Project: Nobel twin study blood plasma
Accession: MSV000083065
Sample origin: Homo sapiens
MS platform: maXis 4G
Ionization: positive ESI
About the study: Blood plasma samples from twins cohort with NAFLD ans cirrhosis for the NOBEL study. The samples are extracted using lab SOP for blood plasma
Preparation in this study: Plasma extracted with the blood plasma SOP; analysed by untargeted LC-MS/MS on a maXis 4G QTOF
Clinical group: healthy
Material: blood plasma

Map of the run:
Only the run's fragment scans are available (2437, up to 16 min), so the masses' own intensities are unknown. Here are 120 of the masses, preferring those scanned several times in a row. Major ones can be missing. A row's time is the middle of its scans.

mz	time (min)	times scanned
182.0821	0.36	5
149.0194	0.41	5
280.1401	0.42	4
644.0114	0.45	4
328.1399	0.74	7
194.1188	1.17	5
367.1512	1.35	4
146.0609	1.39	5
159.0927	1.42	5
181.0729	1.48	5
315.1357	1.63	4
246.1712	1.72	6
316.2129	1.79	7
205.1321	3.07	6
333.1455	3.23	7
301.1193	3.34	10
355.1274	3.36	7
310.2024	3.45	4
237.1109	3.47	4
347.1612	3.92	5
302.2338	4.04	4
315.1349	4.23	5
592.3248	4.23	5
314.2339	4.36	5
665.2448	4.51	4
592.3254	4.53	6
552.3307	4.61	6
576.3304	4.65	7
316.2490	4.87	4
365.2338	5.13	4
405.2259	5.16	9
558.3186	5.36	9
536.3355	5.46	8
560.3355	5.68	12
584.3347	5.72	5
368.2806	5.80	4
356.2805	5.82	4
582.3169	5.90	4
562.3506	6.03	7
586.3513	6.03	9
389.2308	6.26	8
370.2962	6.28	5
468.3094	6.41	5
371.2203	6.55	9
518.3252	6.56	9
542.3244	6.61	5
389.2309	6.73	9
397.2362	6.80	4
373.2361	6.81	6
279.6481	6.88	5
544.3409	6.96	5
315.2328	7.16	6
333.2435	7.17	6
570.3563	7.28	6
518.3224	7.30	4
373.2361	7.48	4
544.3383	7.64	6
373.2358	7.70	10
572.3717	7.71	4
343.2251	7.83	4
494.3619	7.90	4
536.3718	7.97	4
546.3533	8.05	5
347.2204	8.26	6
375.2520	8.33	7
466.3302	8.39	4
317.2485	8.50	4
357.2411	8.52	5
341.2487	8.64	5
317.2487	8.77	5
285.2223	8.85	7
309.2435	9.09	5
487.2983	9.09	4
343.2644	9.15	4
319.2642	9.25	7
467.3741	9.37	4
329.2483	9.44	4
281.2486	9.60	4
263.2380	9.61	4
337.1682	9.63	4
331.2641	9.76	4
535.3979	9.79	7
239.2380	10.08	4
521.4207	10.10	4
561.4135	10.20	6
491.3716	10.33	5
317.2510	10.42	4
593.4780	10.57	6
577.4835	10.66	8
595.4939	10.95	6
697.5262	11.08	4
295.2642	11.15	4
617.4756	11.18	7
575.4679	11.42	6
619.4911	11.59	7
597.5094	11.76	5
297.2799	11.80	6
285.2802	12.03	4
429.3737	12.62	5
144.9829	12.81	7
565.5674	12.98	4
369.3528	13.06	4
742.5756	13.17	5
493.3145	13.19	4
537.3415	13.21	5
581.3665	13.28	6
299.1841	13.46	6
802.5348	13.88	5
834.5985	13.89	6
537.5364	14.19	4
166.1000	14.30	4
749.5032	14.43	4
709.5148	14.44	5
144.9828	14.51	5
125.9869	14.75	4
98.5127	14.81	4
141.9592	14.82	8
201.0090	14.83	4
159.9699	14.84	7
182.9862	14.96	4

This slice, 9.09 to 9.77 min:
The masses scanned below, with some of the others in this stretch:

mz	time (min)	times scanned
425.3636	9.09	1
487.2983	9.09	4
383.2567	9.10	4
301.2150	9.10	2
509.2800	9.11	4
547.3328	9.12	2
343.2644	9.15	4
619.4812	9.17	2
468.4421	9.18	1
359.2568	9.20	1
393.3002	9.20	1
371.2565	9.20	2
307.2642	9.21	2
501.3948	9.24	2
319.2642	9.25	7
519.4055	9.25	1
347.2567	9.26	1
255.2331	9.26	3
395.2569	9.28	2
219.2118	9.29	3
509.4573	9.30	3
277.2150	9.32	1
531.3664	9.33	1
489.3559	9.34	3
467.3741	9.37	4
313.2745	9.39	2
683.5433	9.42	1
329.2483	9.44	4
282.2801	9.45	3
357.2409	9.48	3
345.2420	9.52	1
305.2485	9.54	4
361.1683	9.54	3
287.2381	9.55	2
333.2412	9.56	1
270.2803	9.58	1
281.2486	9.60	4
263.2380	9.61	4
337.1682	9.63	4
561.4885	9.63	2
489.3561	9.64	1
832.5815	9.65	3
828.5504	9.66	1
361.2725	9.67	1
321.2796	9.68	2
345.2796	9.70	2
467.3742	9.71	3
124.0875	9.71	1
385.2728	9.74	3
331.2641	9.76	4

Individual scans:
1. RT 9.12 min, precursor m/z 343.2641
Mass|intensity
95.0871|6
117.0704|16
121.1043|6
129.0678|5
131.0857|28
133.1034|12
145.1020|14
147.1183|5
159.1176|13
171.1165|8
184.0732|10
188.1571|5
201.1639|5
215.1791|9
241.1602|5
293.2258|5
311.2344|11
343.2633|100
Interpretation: Candidate ion formulas, none certain: C23H35O2+, score 0.60. Assuming C23H35O2+: assigned product ions: 241.1602 C17H21O+, 201.1639 C15H21+, 159.1176 C12H15+, 147.1183 C11H15+, 145.1020 C11H13+, 131.0857 C10H11+, 117.0704 C9H9+.

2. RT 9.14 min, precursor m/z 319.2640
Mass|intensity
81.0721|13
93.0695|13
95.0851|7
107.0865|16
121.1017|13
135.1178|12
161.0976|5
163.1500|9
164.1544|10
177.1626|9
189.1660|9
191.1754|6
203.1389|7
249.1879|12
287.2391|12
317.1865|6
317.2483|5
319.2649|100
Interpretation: The ion is C21H35O2+.

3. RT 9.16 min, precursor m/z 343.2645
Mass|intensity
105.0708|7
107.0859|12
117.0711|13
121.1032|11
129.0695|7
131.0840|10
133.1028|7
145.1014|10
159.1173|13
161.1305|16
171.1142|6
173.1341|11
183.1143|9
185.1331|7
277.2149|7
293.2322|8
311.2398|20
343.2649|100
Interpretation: Best ion formula, uncertain: C23H35O2+.

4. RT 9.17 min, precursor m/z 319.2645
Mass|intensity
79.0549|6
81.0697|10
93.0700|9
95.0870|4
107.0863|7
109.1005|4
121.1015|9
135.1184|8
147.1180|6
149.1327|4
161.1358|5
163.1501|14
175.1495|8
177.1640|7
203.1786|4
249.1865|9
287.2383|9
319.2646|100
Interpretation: The ion is C21H35O2+. Confidence 1.00.
Peak formulas, by exact mass: 319.2646: C21H35O2+ (precursor); 287.2383: C20H31O+ (loss of CH4O); 249.1865: C16H25O2+ (loss of C5H10); 177.1640: C13H21+; 175.1495: C13H19+; 149.1327: C11H17+; 147.1180: C11H15+; 135.1184: C10H15+; 121.1015: C9H13+; 107.0863: C8H11+; 93.0700: C7H9+; 81.0697: C6H9+; 79.0549: C6H7+

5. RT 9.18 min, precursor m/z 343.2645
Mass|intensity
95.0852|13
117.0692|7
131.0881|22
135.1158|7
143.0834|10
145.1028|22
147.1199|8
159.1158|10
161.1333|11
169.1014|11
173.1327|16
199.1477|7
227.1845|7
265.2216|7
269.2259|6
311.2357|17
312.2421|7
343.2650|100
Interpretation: The ion is C23H35O2+.

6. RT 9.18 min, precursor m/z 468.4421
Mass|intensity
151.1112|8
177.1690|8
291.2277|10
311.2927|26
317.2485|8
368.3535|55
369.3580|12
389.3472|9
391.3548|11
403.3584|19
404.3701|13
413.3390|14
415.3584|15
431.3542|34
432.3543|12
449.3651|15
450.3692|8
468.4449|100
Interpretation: Best ion formula, uncertain: C29H58NO3+.

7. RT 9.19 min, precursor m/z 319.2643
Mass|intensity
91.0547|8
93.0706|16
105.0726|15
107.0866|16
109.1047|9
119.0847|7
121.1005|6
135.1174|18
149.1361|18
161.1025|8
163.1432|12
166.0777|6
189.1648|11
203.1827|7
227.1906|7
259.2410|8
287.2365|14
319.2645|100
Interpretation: The ion is C21H35O2+.

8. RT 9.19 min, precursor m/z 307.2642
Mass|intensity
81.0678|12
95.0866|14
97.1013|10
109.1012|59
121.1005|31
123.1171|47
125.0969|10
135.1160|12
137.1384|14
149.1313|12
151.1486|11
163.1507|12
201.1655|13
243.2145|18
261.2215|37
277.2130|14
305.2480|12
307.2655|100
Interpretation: Tentatively the lipid FA 18:3 ethyl ester (C20H34O2, [M+H]+). Confidence 0.50.
Peak formulas, by exact mass: 307.2655: C20H35O2+ (precursor); 261.2215: C18H29O+ (loss of C2H6O); 151.1486: C11H19+; 125.0969: C8H13O+; 123.1171: C9H15+; 109.1012: C8H13+; 97.1013: C7H13+; 95.0866: C7H11+

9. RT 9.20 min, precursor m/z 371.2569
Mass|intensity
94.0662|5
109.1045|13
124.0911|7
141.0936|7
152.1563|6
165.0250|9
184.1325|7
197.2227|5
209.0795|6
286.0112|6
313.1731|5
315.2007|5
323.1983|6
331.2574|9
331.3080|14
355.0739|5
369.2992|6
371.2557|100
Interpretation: Best ion formula, uncertain: C22H36NaO3+. Another ion of the same compound would help confirm this.

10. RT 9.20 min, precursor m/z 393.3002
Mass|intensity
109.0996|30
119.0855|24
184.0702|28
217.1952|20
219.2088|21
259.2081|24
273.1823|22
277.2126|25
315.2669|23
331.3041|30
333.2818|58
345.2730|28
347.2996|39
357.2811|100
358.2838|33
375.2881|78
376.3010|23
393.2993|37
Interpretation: The ion is C24H41O4+.

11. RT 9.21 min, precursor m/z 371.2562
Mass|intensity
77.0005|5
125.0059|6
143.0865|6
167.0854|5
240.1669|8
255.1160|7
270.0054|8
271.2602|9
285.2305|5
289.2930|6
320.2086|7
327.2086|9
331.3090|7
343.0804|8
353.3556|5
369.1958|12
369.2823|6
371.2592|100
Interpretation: Best ion formula, uncertain: C22H36NaO3+. Another ion of the same compound would help confirm this.

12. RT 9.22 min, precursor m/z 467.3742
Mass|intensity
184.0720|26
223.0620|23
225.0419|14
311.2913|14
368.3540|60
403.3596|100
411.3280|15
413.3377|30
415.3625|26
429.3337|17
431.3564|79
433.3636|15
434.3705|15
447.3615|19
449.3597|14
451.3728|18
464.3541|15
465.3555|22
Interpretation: Best ion formula, uncertain: C28H51O5+.

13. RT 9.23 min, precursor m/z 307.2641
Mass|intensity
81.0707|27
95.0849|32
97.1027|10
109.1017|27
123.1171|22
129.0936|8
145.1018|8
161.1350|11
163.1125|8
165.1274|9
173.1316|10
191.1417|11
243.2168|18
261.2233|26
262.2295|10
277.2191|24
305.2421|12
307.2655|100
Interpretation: The ion is C20H35O2+.

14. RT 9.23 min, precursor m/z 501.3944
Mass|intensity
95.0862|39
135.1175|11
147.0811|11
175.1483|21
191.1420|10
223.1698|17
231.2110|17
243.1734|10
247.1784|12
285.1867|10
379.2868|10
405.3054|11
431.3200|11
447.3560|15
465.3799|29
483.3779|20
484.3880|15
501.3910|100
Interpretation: Small ions: 135.1175 C10H15+, 95.0862 C7H11+.

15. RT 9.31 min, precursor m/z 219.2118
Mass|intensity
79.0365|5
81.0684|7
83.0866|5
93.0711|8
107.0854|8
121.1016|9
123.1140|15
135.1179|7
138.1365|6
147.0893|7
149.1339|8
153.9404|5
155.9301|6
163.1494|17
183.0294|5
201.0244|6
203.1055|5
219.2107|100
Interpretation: Best ion formula, uncertain: C16H27+.

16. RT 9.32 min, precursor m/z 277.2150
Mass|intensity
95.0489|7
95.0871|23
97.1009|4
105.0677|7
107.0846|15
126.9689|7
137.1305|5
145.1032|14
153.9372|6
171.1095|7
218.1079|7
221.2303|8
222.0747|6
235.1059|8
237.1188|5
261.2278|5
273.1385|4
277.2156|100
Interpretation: The ion is C16H30NaO2+. Another ion of the same compound would help confirm this.

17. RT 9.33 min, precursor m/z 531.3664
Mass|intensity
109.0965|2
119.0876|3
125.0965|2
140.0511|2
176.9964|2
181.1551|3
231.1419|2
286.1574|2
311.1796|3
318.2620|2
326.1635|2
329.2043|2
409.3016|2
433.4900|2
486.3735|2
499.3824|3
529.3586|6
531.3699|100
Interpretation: Best ion formula, uncertain: C30H52NaO6+. This scan alone may not settle the call.

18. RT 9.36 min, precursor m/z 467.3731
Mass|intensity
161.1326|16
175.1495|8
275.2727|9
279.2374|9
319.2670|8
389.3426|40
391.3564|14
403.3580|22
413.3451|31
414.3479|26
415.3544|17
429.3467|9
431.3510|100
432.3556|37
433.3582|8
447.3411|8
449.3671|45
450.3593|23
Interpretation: Best ion formula, uncertain: C28H51O5+.

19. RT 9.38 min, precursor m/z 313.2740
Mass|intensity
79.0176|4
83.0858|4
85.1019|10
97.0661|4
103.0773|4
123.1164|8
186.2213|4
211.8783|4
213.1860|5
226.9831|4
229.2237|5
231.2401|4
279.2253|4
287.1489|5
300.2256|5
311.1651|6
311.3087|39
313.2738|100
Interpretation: Best ion formula, uncertain: C19H37O3+.

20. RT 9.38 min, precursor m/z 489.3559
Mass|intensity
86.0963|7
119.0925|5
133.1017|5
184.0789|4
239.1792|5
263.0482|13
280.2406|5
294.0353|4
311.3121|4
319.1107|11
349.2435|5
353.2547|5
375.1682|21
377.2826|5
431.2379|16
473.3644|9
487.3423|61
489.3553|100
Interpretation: Small ions: 133.1017 C10H13+, 86.0963 C5H12N+.

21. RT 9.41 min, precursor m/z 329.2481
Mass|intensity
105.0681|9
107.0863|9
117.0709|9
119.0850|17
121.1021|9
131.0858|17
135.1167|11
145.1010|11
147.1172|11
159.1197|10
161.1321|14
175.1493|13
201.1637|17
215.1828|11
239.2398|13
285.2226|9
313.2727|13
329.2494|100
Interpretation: The ion is C22H33O2+.

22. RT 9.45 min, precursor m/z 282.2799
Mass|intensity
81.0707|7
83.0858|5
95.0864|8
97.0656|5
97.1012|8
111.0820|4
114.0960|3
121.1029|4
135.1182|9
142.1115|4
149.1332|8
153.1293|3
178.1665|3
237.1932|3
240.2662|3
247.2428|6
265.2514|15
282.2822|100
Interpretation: The ion is C18H36NO+.

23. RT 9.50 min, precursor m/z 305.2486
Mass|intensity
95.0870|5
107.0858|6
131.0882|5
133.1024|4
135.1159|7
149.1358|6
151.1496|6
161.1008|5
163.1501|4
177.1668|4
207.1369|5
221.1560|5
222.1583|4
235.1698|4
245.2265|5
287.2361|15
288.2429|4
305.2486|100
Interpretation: The ion is C20H33O2+.

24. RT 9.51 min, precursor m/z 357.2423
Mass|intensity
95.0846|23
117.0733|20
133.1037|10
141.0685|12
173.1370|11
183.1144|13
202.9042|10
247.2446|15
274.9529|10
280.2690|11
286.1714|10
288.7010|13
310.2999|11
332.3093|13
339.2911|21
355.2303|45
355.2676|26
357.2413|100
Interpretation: Best ion formula, uncertain: C21H34NaO3+. This scan alone may not settle the call.

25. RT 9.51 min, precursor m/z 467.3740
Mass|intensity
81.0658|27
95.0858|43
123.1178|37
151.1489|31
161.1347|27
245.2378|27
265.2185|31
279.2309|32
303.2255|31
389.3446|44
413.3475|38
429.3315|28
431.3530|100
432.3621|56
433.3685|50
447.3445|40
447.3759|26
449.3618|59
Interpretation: Best ion formula, uncertain: C28H51O5+.

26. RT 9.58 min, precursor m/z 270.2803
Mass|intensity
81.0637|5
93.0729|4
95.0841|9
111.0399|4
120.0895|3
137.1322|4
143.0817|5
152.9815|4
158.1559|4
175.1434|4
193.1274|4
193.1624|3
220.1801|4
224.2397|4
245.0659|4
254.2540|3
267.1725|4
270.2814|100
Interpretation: Best ion formula, uncertain: C17H36NO+. This scan alone may not settle the call.

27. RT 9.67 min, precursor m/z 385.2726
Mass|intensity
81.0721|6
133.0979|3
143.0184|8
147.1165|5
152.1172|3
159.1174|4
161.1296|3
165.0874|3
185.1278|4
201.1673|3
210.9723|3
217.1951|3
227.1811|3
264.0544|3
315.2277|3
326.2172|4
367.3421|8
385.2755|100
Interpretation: Small ions: 159.1174 C12H15+, 133.0979 C5H13N2O2+.

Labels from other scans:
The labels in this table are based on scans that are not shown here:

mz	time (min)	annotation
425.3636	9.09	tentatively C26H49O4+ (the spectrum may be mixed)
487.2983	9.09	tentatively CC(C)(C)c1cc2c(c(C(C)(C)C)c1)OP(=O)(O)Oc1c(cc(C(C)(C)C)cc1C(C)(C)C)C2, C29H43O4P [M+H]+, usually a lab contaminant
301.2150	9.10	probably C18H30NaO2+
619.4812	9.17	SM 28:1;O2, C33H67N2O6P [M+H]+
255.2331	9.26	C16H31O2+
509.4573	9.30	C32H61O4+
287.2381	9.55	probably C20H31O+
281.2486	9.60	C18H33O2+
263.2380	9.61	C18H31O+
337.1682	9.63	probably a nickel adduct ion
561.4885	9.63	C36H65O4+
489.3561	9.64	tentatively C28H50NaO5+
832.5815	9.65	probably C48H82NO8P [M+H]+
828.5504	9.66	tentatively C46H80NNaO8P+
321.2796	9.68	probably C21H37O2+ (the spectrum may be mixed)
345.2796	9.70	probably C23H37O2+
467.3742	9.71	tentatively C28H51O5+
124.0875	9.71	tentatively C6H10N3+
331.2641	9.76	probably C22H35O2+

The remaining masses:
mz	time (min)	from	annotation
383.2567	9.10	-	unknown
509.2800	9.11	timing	probably [M+Na]+ of the molecule that gives 487.2983 (C29H43O4P), usually a lab contaminant
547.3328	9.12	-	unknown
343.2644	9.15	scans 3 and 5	tentatively C23H35O2+
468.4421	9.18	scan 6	tentatively C29H58NO3+
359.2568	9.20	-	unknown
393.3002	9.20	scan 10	probably C24H41O4+
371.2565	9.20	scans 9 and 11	tentatively C22H36NaO3+
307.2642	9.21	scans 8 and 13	tentatively FA 18:3 ethyl ester, C20H34O2 [M+H]+
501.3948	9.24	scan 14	unknown
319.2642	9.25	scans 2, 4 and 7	probably C21H35O2+
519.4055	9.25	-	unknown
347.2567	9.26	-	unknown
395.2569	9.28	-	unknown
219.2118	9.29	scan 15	tentatively C16H27+
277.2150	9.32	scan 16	probably C16H30NaO2+
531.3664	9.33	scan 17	tentatively C30H52NaO6+
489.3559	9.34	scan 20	unknown
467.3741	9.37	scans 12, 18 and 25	tentatively C28H51O5+
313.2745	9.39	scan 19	tentatively C19H37O3+
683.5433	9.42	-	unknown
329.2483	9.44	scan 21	probably C22H33O2+
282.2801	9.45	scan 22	probably C18H36NO+
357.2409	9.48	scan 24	tentatively C21H34NaO3+
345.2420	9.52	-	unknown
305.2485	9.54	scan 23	probably C20H33O2+
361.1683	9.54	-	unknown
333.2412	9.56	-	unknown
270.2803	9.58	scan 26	tentatively C17H36NO+
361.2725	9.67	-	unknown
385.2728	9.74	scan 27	unknown

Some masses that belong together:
- At 9.09 min, 2 masses probably come from one molecule, tentatively CC(C)(C)c1cc2c(c(C(C)(C)C)c1)OP(=O)(O)Oc1c(cc(C(C)(C)C)cc1C(C)(C)C)C2 (C29H43O4P), usually a lab contaminant: 487.2983 [M+H]+ and 509.2800 [M+Na]+.